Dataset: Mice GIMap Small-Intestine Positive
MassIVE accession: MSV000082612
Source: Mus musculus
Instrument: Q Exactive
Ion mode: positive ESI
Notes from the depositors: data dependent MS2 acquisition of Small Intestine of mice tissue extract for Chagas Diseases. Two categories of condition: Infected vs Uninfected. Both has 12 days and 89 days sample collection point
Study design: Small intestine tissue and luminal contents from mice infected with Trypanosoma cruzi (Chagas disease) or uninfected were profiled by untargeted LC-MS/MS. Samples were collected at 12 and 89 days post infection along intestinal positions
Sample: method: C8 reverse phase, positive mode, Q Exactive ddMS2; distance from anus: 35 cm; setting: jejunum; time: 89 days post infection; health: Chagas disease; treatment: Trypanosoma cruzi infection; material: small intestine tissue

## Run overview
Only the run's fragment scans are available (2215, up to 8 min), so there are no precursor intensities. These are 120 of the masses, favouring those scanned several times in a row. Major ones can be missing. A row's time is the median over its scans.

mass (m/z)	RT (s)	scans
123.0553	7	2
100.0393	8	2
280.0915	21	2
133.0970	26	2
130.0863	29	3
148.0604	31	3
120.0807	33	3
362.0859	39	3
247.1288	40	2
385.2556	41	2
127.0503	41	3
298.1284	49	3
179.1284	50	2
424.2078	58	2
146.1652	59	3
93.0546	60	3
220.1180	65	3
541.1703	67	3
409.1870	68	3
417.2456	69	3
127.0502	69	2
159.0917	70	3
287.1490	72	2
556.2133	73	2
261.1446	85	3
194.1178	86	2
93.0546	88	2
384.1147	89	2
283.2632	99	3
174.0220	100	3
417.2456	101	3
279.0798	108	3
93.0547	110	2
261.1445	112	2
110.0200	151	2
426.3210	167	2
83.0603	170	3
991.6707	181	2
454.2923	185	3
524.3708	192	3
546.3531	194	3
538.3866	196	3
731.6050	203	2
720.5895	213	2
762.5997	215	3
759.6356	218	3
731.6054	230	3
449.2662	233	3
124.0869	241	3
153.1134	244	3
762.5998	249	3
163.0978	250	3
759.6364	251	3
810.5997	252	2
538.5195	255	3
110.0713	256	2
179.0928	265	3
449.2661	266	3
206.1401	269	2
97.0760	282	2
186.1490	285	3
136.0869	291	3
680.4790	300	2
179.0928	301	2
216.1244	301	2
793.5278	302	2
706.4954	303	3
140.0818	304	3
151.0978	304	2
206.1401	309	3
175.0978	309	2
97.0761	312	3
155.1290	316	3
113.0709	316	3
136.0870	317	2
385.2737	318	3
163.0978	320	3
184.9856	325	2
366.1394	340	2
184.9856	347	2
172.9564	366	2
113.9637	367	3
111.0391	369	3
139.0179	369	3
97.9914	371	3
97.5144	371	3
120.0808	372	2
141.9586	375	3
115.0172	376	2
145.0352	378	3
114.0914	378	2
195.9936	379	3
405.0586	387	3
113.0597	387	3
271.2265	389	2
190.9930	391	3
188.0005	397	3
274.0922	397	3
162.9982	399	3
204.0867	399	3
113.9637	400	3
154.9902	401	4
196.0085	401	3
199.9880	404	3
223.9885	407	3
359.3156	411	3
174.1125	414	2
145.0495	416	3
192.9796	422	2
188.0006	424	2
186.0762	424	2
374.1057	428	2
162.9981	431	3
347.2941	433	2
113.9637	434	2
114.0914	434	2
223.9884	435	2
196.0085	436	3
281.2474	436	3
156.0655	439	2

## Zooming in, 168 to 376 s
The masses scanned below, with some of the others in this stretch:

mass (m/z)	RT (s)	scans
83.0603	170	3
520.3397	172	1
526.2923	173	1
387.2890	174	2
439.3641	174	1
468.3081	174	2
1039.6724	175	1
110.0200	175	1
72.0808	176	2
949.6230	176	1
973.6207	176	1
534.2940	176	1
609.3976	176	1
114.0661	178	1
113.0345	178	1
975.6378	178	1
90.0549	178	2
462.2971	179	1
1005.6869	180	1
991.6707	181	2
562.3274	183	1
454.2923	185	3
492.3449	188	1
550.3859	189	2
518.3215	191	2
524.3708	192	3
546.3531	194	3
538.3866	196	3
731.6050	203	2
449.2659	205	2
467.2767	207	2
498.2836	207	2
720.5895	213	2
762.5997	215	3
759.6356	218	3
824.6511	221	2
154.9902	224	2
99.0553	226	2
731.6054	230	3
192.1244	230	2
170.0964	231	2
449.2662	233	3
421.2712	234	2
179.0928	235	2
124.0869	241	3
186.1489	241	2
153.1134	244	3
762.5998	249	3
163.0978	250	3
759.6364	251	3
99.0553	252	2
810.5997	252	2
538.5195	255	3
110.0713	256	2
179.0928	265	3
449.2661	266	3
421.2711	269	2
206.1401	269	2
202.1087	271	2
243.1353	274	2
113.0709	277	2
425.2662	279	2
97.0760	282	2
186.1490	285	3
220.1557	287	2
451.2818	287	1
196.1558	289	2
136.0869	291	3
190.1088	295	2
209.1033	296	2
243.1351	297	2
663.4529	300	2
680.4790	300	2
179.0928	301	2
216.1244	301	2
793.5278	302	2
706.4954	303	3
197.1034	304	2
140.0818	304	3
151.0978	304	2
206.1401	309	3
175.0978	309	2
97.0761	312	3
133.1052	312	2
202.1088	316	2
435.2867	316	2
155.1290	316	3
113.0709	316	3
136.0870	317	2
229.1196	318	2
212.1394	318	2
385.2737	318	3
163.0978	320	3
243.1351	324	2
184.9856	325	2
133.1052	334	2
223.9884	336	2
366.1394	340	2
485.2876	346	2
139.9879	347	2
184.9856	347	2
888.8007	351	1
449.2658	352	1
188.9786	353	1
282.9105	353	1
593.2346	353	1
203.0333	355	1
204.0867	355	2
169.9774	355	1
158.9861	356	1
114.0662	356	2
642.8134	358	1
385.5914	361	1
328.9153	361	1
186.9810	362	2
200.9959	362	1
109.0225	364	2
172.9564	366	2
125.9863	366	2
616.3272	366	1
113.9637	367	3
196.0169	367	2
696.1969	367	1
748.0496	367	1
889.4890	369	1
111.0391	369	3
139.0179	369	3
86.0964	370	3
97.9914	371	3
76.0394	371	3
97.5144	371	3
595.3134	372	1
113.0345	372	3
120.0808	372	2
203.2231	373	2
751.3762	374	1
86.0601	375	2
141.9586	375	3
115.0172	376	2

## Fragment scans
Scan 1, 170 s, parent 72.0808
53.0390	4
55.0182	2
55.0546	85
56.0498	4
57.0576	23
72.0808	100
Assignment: The ion is C4H10N+.
Peaks:
55.0546: C4H7+ (loss of NH3)
56.0498: C3H6N+ (loss of CH4)
72.0808: precursor

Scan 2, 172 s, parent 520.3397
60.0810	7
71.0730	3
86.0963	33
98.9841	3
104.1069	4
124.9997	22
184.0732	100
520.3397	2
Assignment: Fragments are those of a lysophosphatidylcholine. Mass fits LPC 18:2, C26H50NO7P, as [M+H]+.
Peaks:
60.0810: C3H10N+
86.0963: C5H12N+
124.9997: C2H6O4P+
184.0732: C5H15NO4P+
520.3397: precursor

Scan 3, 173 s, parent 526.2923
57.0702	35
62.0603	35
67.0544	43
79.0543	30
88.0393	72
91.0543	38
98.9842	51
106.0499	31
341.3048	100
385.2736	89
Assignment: Ion formula probably C27H45NO7P+.
Peaks:
57.0702: C4H9+
62.0603: C2H8NO+
67.0544: C5H7+
79.0543: C6H7+
88.0393: C3H6NO2+
91.0543: C7H7+
98.9842: H4O4P+
106.0499: C3H8NO3+
341.3048: C21H41O3+
385.2736: C25H37O3+

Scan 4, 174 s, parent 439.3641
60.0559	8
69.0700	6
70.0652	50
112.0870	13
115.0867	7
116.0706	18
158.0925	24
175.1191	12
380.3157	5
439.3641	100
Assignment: Tentatively the lipid FA 18:1 amide of arginine (C24H46N4O3, [M+H]+).
Peaks:
69.0700: C5H9+
70.0652: C4H8N+
112.0870: C5H10N3+
115.0867: C5H11N2O+
116.0706: C5H10NO2+
158.0925: C6H12N3O2+
175.1191: C6H15N4O2+
380.3157: C23H42NO3+ (loss of CH5N3)
439.3641: precursor

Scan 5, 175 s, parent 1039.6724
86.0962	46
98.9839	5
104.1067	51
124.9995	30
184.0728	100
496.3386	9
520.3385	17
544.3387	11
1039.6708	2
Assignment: Appears at about the same time as scan 2, and together they fit one molecule, C26H50NO7P, as [M+H]+ there and [2M+H]+ here. That would make the ion C52H101N2O14P2+.
Peaks:
86.0962: C5H12N+
98.9839: H4O4P+
104.1067: C5H14NO+
124.9995: C2H6O4P+
184.0728: C5H15NO4P+
1039.6708: precursor

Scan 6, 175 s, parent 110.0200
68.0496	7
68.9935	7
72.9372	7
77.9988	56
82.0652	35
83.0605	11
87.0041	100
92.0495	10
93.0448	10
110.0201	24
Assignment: No formula scored well. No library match.

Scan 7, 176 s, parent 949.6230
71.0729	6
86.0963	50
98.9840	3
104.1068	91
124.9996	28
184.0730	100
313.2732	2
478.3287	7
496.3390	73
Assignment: Low-mass fragments fit 104.1068 C5H14NO+, 86.0963 C5H12N+. No formula scored well. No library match.

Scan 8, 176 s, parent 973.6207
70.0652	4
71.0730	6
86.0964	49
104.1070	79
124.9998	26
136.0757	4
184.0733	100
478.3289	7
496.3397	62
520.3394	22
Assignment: Low-mass fragments fit 104.1070 C5H14NO+, 86.0964 C5H12N+. No formula scored well. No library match.

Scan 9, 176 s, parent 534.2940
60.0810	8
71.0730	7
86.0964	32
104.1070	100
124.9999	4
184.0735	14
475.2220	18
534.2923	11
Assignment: Likely the lipid LPC 16:0 (C24H50NO7P, [M+K]+).
Peaks:
60.0810: C3H10N+
86.0964: C5H12N+
104.1070: C5H14NO+
475.2220: C21H41KO7P+ (loss of C3H9N)
534.2923: precursor

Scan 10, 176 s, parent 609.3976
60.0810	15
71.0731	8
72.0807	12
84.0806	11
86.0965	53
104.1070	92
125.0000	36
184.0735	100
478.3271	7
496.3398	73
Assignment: Low-mass fragments fit 104.1070 C5H14NO+, 86.0965 C5H12N+, 84.0806 C5H10N+, 72.0807 C4H10N+, 60.0810 C3H10N+. No formula scored well. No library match.

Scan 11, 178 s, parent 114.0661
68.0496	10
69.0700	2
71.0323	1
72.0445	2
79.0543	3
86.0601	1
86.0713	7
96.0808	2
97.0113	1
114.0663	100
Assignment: The ion is C4H8N3O+.

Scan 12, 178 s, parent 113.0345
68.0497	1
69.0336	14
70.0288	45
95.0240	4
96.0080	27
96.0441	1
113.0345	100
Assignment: [M+H]+ of C4H4N2O2; a weak lead is Uracil, O=c1cc[nH]c(=O)[nH]1 or something close to it. Class: Diazines.
Peaks:
70.0288: C3H4NO+ (loss of HNCO)
95.0240: C4H3N2O+ (loss of H2O)
96.0080: C4H2NO2+ (loss of NH3)
113.0345: precursor
Candidates for C4H4N2O2 [M+H]+, with the chance of each:
Uracil, O=c1cc[nH]c(=O)[nH]1 0.40
something else 0.60

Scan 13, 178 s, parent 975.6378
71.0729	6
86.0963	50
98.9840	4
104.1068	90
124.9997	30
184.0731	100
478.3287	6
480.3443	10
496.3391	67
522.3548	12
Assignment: Low-mass fragments fit 104.1068 C5H14NO+, 86.0963 C5H12N+. No formula scored well. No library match.

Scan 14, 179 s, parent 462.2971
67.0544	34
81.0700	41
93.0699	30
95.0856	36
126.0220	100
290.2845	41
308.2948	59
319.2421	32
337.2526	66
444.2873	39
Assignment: Tentatively the lipid LPC 15:1 (C23H46NO7P, [M+H-H2O]+). Another ion of the same compound would help confirm this.
Peaks:
67.0544: C5H7+
81.0700: C6H9+
93.0699: C7H9+
95.0856: C7H11+
290.2845: C20H36N+
308.2948: C20H38NO+
444.2873: C23H43NO5P+ (loss of H2O)

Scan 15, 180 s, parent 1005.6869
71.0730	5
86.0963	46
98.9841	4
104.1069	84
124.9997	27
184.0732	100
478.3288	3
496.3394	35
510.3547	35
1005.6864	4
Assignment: Low-mass fragments fit 104.1069 C5H14NO+, 86.0963 C5H12N+. No formula scored well. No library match.

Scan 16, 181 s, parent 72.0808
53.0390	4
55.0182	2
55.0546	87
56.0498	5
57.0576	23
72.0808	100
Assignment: The ion is C4H10N+.
Peaks:
55.0546: C4H7+ (loss of NH3)
56.0498: C3H6N+ (loss of CH4)
72.0808: precursor

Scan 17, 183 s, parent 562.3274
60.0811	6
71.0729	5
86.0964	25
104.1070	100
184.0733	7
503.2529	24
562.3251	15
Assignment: Tentatively the lipid LPC 18:0 (C26H54NO7P, [M+K]+).
Peaks:
60.0811: C3H10N+
86.0964: C5H12N+
104.1070: C5H14NO+
503.2529: C23H45KO7P+ (loss of C3H9N)
562.3251: precursor

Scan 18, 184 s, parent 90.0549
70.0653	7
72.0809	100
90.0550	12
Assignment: The ion is C3H8NO2+. Much of the strong signal is not assigned to this ion.

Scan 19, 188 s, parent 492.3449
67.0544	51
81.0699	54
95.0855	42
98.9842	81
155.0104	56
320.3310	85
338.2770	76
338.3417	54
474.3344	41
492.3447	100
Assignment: Likely the lipid LPE O-20:2 (C25H50NO6P, [M+H]+).
Peaks:
67.0544: C5H7+
81.0699: C6H9+
95.0855: C7H11+
98.9842: H4O4P+
155.0104: C3H8O5P+
320.3310: C22H42N+
338.3417: C22H44NO+
474.3344: C25H49NO5P+ (loss of H2O)
492.3447: precursor

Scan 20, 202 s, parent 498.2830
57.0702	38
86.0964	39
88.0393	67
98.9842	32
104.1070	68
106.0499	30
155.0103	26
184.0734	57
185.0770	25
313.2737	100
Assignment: Tentatively the lipid LPS 16:0 (C22H44NO9P, [M+H]+).
Peaks:
57.0702: C4H9+
86.0964: C5H12N+
88.0393: C3H6NO2+
98.9842: H4O4P+
104.1070: C5H14NO+
106.0499: C3H8NO3+
155.0103: C3H8O5P+
184.0734: C5H15NO4P+
313.2737: C19H37O3+

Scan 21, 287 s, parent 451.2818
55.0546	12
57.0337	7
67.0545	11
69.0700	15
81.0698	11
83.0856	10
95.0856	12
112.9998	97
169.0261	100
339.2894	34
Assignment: [M+H]+ of C22H43O7P; a weak lead is CCCCCCCCC=CCCCCCCCC(=O)OCC(O)COP(=O)(O)OC or something close to it. Class: Glycerophospholipids.
Peaks:
55.0546: C4H7+
57.0337: C3H5O+
67.0545: C5H7+
69.0700: C5H9+
81.0698: C6H9+
83.0856: C6H11+
95.0856: C7H11+
112.9998: CH6O4P+
169.0261: C4H10O5P+
339.2894: C21H39O3+
Candidates for C22H43O7P [M+H]+, with the chance of each:
CCCCCCCCC=CCCCCCCCC(=O)OCC(O)COP(=O)(O)OC 0.31
CCCCCCCCC=CCCCCCCCC(=O)OC(CO)COP(=O)(O)OC 0.07
something else 0.62

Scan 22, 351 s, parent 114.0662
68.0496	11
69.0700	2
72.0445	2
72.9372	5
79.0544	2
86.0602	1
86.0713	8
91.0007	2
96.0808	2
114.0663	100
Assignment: The ion is C4H8N3O+.

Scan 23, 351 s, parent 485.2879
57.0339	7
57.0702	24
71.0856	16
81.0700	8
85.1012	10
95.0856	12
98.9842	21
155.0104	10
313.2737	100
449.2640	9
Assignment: Tentatively the lipid LPG 16:0 (C22H45O9P, [M+H]+).
Peaks:
57.0339: C3H5O+
57.0702: C4H9+
71.0856: C5H11+
81.0700: C6H9+
85.1012: C6H13+
95.0856: C7H11+
98.9842: H4O4P+
155.0104: C3H8O5P+
313.2737: C19H37O3+

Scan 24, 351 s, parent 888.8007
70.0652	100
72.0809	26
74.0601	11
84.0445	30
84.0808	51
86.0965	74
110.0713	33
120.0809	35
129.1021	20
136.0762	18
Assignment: Low-mass fragments fit 136.0762 C8H10NO+, 129.1021 C6H13N2O+, 120.0809 C8H10N+, 110.0713 C5H8N3+, 86.0965 C5H12N+, 84.0808 C5H10N+, 84.0445 C4H6NO+, 74.0601 C3H8NO+, 72.0809 C4H10N+, 70.0652 C4H8N+. No formula scored well. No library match.

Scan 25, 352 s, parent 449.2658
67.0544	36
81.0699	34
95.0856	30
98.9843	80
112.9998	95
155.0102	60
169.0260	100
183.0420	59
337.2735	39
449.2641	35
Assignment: C22H42O7P+; most likely C22H41O7P as [M+H]+. No structure assigned.
Peaks:
67.0544: C5H7+
81.0699: C6H9+
95.0856: C7H11+
98.9843: H4O4P+
112.9998: CH6O4P+
155.0102: C3H8O5P+
169.0260: C4H10O5P+
183.0420: C5H12O5P+
337.2735: C21H37O3+
449.2641: precursor
Candidates for C22H41O7P [M+H]+, with the chance of each:
CCCCCC=CCC=CCCCCCCCC(=O)OCC(O)COP(=O)(O)OC 0.44
CCCCCC=CCC=CCCCCCCCC(=O)OC(CO)COP(=O)(O)OC (in silico) 0.05
something else 0.51

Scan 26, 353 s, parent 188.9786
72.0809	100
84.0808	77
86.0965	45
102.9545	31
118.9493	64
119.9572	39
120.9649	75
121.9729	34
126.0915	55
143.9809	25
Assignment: Reads as inorganic or metal-containing ion. A better scan would help confirm this.

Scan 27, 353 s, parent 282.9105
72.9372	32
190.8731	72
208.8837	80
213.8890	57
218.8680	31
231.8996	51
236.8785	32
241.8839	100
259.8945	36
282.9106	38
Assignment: Reads as inorganic or metal-containing ion.

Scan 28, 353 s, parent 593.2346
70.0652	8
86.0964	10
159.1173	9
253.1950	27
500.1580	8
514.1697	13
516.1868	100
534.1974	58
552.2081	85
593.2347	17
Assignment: Tentative formulas, best first: C28H37N2O12+, score 0.56. Top candidate: [M+H]+ of C28H36N2O12. Under C28H37N2O12+: peaks explained: 552.2081 C26H34NO12+, 534.1974 C26H32NO11+, 516.1868 C26H30NO10+, 514.1697 C26H28NO10+, 253.1950 C19H25+, 159.1173 C12H15+, 86.0964 C5H12N+, 70.0652 C4H8N+. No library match.

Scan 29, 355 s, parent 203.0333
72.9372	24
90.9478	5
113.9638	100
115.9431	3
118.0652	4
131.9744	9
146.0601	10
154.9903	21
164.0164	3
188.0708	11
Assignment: Reads as inorganic or metal-containing ion.

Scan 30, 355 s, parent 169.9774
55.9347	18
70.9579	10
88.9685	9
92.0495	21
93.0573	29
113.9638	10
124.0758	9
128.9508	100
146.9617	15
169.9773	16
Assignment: Likely iron adduct ion: FeC4H6N2O2+.

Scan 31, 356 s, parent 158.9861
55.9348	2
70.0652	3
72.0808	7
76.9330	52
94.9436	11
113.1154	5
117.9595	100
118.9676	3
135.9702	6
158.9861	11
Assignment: Likely chromium adduct ion: CrC3H6N3Na+.

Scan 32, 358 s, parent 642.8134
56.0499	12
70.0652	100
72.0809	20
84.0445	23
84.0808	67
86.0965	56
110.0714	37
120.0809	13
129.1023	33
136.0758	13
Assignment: Low-mass fragments fit 136.0758 C8H10NO+, 129.1023 C6H13N2O+, 120.0809 C8H10N+, 110.0714 C5H8N3+, 86.0965 C5H12N+, 84.0808 C5H10N+, 84.0445 C4H6NO+, 72.0809 C4H10N+, 70.0652 C4H8N+, 56.0499 C3H6N+. No formula scored well. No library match.

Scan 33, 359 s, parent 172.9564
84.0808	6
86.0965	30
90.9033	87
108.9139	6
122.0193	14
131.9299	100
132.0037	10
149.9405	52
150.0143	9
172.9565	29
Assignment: Reads as inorganic or metal-containing ion.

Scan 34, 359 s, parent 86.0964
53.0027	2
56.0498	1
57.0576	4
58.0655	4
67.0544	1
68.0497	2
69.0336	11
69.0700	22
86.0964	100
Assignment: C5H12N+; most likely C5H11N as [M+H]+. No structure assigned.
Peaks:
56.0498: C3H6N+ (loss of C2H6)
58.0655: C3H8N+ (loss of C2H4)
69.0700: C5H9+ (loss of NH3)
86.0964: precursor

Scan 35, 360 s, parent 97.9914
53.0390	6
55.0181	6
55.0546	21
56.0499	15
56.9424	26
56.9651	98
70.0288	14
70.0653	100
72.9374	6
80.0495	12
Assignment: No formula scored well. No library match.

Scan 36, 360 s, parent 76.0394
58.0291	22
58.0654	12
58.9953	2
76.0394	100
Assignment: C2H6NO2+; most likely C2H5NO2 as [M+H]+. No structure assigned. Class: Carboxylic acids and derivatives.
Peaks:
58.0291: C2H4NO+ (loss of H2O)
76.0394: precursor
Candidates for C2H5NO2 [M+H]+, with the chance of each:
Glycine, NCC(=O)O 0.39
2-hydroxyacetamide, NC(=O)CO 0.03
something else 0.58

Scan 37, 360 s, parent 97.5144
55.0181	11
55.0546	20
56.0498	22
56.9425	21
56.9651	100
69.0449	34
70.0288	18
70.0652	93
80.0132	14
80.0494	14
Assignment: No formula scored well. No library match.

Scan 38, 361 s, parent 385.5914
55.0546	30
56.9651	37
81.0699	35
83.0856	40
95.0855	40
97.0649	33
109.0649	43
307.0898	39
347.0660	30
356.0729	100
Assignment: Low-mass fragments fit 109.0649 C7H9O+, 97.0649 C6H9O+, 95.0855 C7H11+, 83.0856 C6H11+, 81.0699 C6H9+, 55.0546 C4H7+. No formula scored well. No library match.

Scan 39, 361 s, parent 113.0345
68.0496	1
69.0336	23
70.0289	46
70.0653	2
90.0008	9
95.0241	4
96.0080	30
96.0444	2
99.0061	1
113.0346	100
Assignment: [M+H]+ of C4H4N2O2; a weak lead is Uracil, O=c1cc[nH]c(=O)[nH]1 or something close to it.
Peaks:
70.0289: C3H4NO+ (loss of HNCO)
95.0241: C4H3N2O+ (loss of H2O)
96.0080: C4H2NO2+ (loss of NH3)
113.0346: precursor
Candidates for C4H4N2O2 [M+H]+, with the chance of each:
Uracil, O=c1cc[nH]c(=O)[nH]1 0.41
something else 0.59

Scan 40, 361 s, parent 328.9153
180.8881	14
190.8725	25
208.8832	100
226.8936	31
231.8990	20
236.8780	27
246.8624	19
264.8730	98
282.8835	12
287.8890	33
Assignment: Reads as inorganic or metal-containing ion.

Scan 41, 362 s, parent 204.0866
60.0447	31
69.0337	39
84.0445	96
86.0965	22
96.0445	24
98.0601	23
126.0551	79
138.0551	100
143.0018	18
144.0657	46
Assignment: [M+H-H2O]+ of C8H15NO6; probably N-acetylglucosamine, CC(=O)NC1C(O)OC(CO)C(O)C1O or a near isomer. Class: Organooxygen compounds.
Peaks:
60.0447: C2H6NO+
69.0337: C4H5O+
84.0445: C4H6NO+
86.0965: C5H12N+
96.0445: C5H6NO+
98.0601: C5H8NO+
126.0551: C6H8NO2+ (loss of C2H6O3)
138.0551: C7H8NO2+
144.0657: C6H10NO3+ (loss of C2H4O2)
Candidates for C8H15NO6 [M+H-H2O]+, with the chance of each:
N-acetylglucosamine, CC(=O)NC1C(O)OC(CO)C(O)C1O 0.21
N-Acetyl-D-Mannosamine, CC(=O)NC(C=O)C(O)C(O)C(O)CO 0.05
something else 0.74

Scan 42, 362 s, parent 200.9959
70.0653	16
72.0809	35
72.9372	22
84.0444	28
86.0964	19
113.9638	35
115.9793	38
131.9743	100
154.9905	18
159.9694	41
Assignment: Reads as inorganic or metal-containing ion. A better scan would help confirm this.

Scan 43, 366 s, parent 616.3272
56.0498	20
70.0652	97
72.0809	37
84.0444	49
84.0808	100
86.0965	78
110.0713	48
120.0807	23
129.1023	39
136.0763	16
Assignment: Ion formula probably C26H46N7O10+.
Peaks:
56.0498: C3H6N+
70.0652: C4H8N+
72.0809: C4H10N+
84.0444: C4H6NO+
84.0808: C5H10N+
86.0965: C5H12N+
110.0713: C5H8N3+
120.0807: C8H10N+
129.1023: C6H13N2O+
136.0763: C8H10NO+

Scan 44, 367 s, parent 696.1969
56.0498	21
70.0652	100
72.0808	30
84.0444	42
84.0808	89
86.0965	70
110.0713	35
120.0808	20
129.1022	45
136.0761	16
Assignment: Low-mass fragments fit 136.0761 C8H10NO+, 129.1022 C6H13N2O+, 120.0808 C8H10N+, 110.0713 C5H8N3+, 86.0965 C5H12N+, 84.0808 C5H10N+, 84.0444 C4H6NO+, 72.0808 C4H10N+, 70.0652 C4H8N+, 56.0498 C3H6N+. No formula scored well. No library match.

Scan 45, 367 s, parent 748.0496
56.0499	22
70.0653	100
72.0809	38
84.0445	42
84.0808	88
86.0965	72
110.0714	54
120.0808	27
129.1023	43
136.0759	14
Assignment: Low-mass fragments fit 136.0759 C8H10NO+, 129.1023 C6H13N2O+, 120.0808 C8H10N+, 110.0714 C5H8N3+, 86.0965 C5H12N+, 84.0808 C5H10N+, 84.0445 C4H6NO+, 72.0809 C4H10N+, 70.0653 C4H8N+, 56.0499 C3H6N+. No formula scored well. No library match.

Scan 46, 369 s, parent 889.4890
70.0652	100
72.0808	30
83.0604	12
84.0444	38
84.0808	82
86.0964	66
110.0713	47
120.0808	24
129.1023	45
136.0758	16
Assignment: Low-mass fragments fit 136.0758 C8H10NO+, 129.1023 C6H13N2O+, 120.0808 C8H10N+, 110.0713 C5H8N3+, 86.0964 C5H12N+, 84.0808 C5H10N+, 84.0444 C4H6NO+, 83.0604 C4H7N2+, 72.0808 C4H10N+, 70.0652 C4H8N+. No formula scored well. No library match.

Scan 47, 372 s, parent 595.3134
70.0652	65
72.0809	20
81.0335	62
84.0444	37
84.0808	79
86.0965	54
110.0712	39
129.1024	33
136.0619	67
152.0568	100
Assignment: Low-mass fragments fit 136.0619 C5H6N5+, 129.1024 C6H13N2O+, 110.0712 C5H8N3+, 86.0965 C5H12N+, 84.0808 C5H10N+, 84.0444 C4H6NO+, 81.0335 C5H5O+, 72.0809 C4H10N+, 70.0652 C4H8N+. No formula scored well. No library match.

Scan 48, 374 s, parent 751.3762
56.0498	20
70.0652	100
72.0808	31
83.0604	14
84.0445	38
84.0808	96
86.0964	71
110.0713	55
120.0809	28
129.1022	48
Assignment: Low-mass fragments fit 129.1022 C6H13N2O+, 120.0809 C8H10N+, 110.0713 C5H8N3+, 86.0964 C5H12N+, 84.0808 C5H10N+, 84.0445 C4H6NO+, 83.0604 C4H7N2+, 72.0808 C4H10N+, 70.0652 C4H8N+, 56.0498 C3H6N+. Tentative formulas, best first: C36H55N4O13+, score 0.12. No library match.

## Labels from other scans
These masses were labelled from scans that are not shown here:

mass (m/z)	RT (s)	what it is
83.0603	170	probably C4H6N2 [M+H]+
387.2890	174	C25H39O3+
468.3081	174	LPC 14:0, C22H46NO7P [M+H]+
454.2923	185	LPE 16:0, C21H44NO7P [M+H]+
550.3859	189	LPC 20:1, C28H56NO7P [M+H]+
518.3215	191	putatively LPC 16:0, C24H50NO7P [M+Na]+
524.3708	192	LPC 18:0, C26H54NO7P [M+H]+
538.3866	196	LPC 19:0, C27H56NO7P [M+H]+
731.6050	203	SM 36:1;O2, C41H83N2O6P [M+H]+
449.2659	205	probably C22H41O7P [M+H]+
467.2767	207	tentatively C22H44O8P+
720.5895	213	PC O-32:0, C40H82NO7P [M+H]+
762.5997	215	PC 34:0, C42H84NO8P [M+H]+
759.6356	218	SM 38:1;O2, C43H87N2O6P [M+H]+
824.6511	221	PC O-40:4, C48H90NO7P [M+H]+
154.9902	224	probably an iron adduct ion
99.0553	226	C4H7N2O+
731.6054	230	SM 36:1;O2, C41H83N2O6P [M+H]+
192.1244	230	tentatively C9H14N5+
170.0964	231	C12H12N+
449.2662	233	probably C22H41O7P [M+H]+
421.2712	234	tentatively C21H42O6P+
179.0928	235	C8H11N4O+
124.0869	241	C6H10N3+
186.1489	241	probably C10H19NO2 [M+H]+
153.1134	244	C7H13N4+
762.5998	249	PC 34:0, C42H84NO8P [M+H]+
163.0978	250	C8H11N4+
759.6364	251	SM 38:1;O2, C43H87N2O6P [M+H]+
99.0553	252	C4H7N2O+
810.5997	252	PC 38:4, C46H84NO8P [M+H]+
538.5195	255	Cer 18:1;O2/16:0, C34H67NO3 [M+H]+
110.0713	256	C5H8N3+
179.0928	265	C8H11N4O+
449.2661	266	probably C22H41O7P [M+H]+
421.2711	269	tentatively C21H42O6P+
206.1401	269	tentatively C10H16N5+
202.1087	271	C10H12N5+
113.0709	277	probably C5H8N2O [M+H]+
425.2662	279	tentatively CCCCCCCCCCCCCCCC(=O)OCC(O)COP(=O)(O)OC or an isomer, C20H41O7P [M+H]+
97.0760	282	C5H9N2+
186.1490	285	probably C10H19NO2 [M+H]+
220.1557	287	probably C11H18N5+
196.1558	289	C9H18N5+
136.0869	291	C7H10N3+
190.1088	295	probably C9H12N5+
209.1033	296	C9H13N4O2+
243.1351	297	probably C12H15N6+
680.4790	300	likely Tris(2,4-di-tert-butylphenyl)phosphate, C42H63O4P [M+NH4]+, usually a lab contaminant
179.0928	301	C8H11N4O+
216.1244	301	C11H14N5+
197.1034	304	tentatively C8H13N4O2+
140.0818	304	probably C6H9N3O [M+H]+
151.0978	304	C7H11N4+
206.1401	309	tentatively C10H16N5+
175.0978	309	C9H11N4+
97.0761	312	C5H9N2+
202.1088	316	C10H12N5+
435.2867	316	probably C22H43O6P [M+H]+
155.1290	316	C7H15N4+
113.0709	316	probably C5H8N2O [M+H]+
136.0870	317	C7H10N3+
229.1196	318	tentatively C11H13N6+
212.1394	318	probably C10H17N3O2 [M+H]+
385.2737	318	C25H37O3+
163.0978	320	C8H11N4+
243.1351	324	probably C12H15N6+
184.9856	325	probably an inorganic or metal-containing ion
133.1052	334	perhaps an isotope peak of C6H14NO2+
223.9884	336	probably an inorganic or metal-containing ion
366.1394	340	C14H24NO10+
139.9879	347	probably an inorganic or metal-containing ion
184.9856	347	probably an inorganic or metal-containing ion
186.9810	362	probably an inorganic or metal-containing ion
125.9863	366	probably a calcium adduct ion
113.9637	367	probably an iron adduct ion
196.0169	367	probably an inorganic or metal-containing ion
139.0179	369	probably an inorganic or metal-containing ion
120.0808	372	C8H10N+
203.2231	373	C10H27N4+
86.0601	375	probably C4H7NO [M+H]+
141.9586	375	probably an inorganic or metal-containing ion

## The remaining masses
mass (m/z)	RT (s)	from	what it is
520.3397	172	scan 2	LPC 18:2, C26H50NO7P [M+H]+
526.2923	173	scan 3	tentatively C27H45NO7P+
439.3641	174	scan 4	tentatively FA 18:1 amide of arginine, C24H46N4O3 [M+H]+
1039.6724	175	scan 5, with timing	probably [2M+H]+ of the molecule that gives 520.3397 (LPC 18:2)
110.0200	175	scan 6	unlabelled
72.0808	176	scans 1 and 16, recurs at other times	C4H10N+ (perhaps background, or a peak's tail)
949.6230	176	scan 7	unlabelled
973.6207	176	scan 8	unlabelled
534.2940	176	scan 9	likely LPC 16:0, C24H50NO7P [M+K]+
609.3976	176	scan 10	unlabelled
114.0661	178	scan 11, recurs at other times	probably C4H8N3O+ (perhaps background, or a peak's tail)
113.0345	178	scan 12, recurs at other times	tentatively Uracil or an isomer, C4H4N2O2 [M+H]+ (perhaps background, or a peak's tail)
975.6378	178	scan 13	unlabelled
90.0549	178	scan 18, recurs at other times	probably C3H8NO2+ (the spectrum may be mixed) (perhaps background, or a peak's tail)
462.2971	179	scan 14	tentatively LPC 15:1, C23H46NO7P [M+H-H2O]+
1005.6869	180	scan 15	unlabelled
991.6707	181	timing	probably [2M+H]+ of the molecule that gives 534.2940 (likely LPC 16:0)
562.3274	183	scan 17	tentatively LPC 18:0, C26H54NO7P [M+K]+
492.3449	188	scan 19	likely LPE O-20:2, C25H50NO6P [M+H]+
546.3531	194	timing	probably [M+Na]+ of the molecule that gives 524.3708 (LPC 18:0)
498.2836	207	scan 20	tentatively LPS 16:0, C22H44NO9P [M+H]+
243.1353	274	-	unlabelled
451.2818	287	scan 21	tentatively CCCCCCCCC=CCCCCCCCC(=O)OCC(O)COP(=O)(O)OC or an isomer, C22H43O7P [M+H]+
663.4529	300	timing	probably [M+H]+ of the molecule that gives 680.4790 (likely Tris(2,4-di-tert-butylphenyl)phosphate), usually a lab contaminant
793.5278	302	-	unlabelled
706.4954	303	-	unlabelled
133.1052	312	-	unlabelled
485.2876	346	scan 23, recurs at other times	tentatively LPG 16:0, C22H45O9P [M+H]+ (perhaps background, or a peak's tail)
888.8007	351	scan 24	unlabelled
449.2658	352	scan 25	probably C22H41O7P [M+H]+
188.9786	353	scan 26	probably an inorganic or metal-containing ion
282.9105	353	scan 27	probably an inorganic or metal-containing ion
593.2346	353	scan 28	unlabelled
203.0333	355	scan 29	probably an inorganic or metal-containing ion
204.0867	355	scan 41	likely N-acetylglucosamine or an isomer, C8H15NO6 [M+H-H2O]+
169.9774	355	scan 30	probably an iron adduct ion
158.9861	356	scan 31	probably a chromium adduct ion
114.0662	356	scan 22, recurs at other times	probably C4H8N3O+ (perhaps background, or a peak's tail)
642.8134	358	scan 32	unlabelled
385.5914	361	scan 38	unlabelled
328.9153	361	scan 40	probably an inorganic or metal-containing ion
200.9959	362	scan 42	probably an inorganic or metal-containing ion
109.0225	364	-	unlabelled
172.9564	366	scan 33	probably an inorganic or metal-containing ion
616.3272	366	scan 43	tentatively C26H46N7O10+
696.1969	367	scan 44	unlabelled
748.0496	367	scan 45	unlabelled
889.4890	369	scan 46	unlabelled
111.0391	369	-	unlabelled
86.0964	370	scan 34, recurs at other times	probably C5H11N [M+H]+ (perhaps background, or a peak's tail)
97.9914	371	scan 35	unlabelled
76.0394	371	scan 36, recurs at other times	probably C2H5NO2 [M+H]+ (perhaps background, or a peak's tail)
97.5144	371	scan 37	unlabelled
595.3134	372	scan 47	unlabelled
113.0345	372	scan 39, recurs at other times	tentatively Uracil or an isomer, C4H4N2O2 [M+H]+ (perhaps background, or a peak's tail)
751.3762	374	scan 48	unlabelled
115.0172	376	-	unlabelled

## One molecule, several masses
- At 172 s, 2 masses probably come from one molecule, LPC 18:2 (C26H50NO7P): 520.3397 [M+H]+ and 1039.6724 [2M+H]+.
- At 176 s, 2 masses probably come from one molecule, likely LPC 16:0 (C24H50NO7P): 534.2940 [M+K]+ and 991.6707 [2M+H]+.
- At 192 s, 2 masses probably come from one molecule, LPC 18:0 (C26H54NO7P): 524.3708 [M+H]+ and 546.3531 [M+Na]+.
- At 300 s, 2 masses probably come from one molecule, likely Tris(2,4-di-tert-butylphenyl)phosphate (C42H63O4P), usually a lab contaminant: 680.4790 [M+NH4]+ and 663.4529 [M+H]+.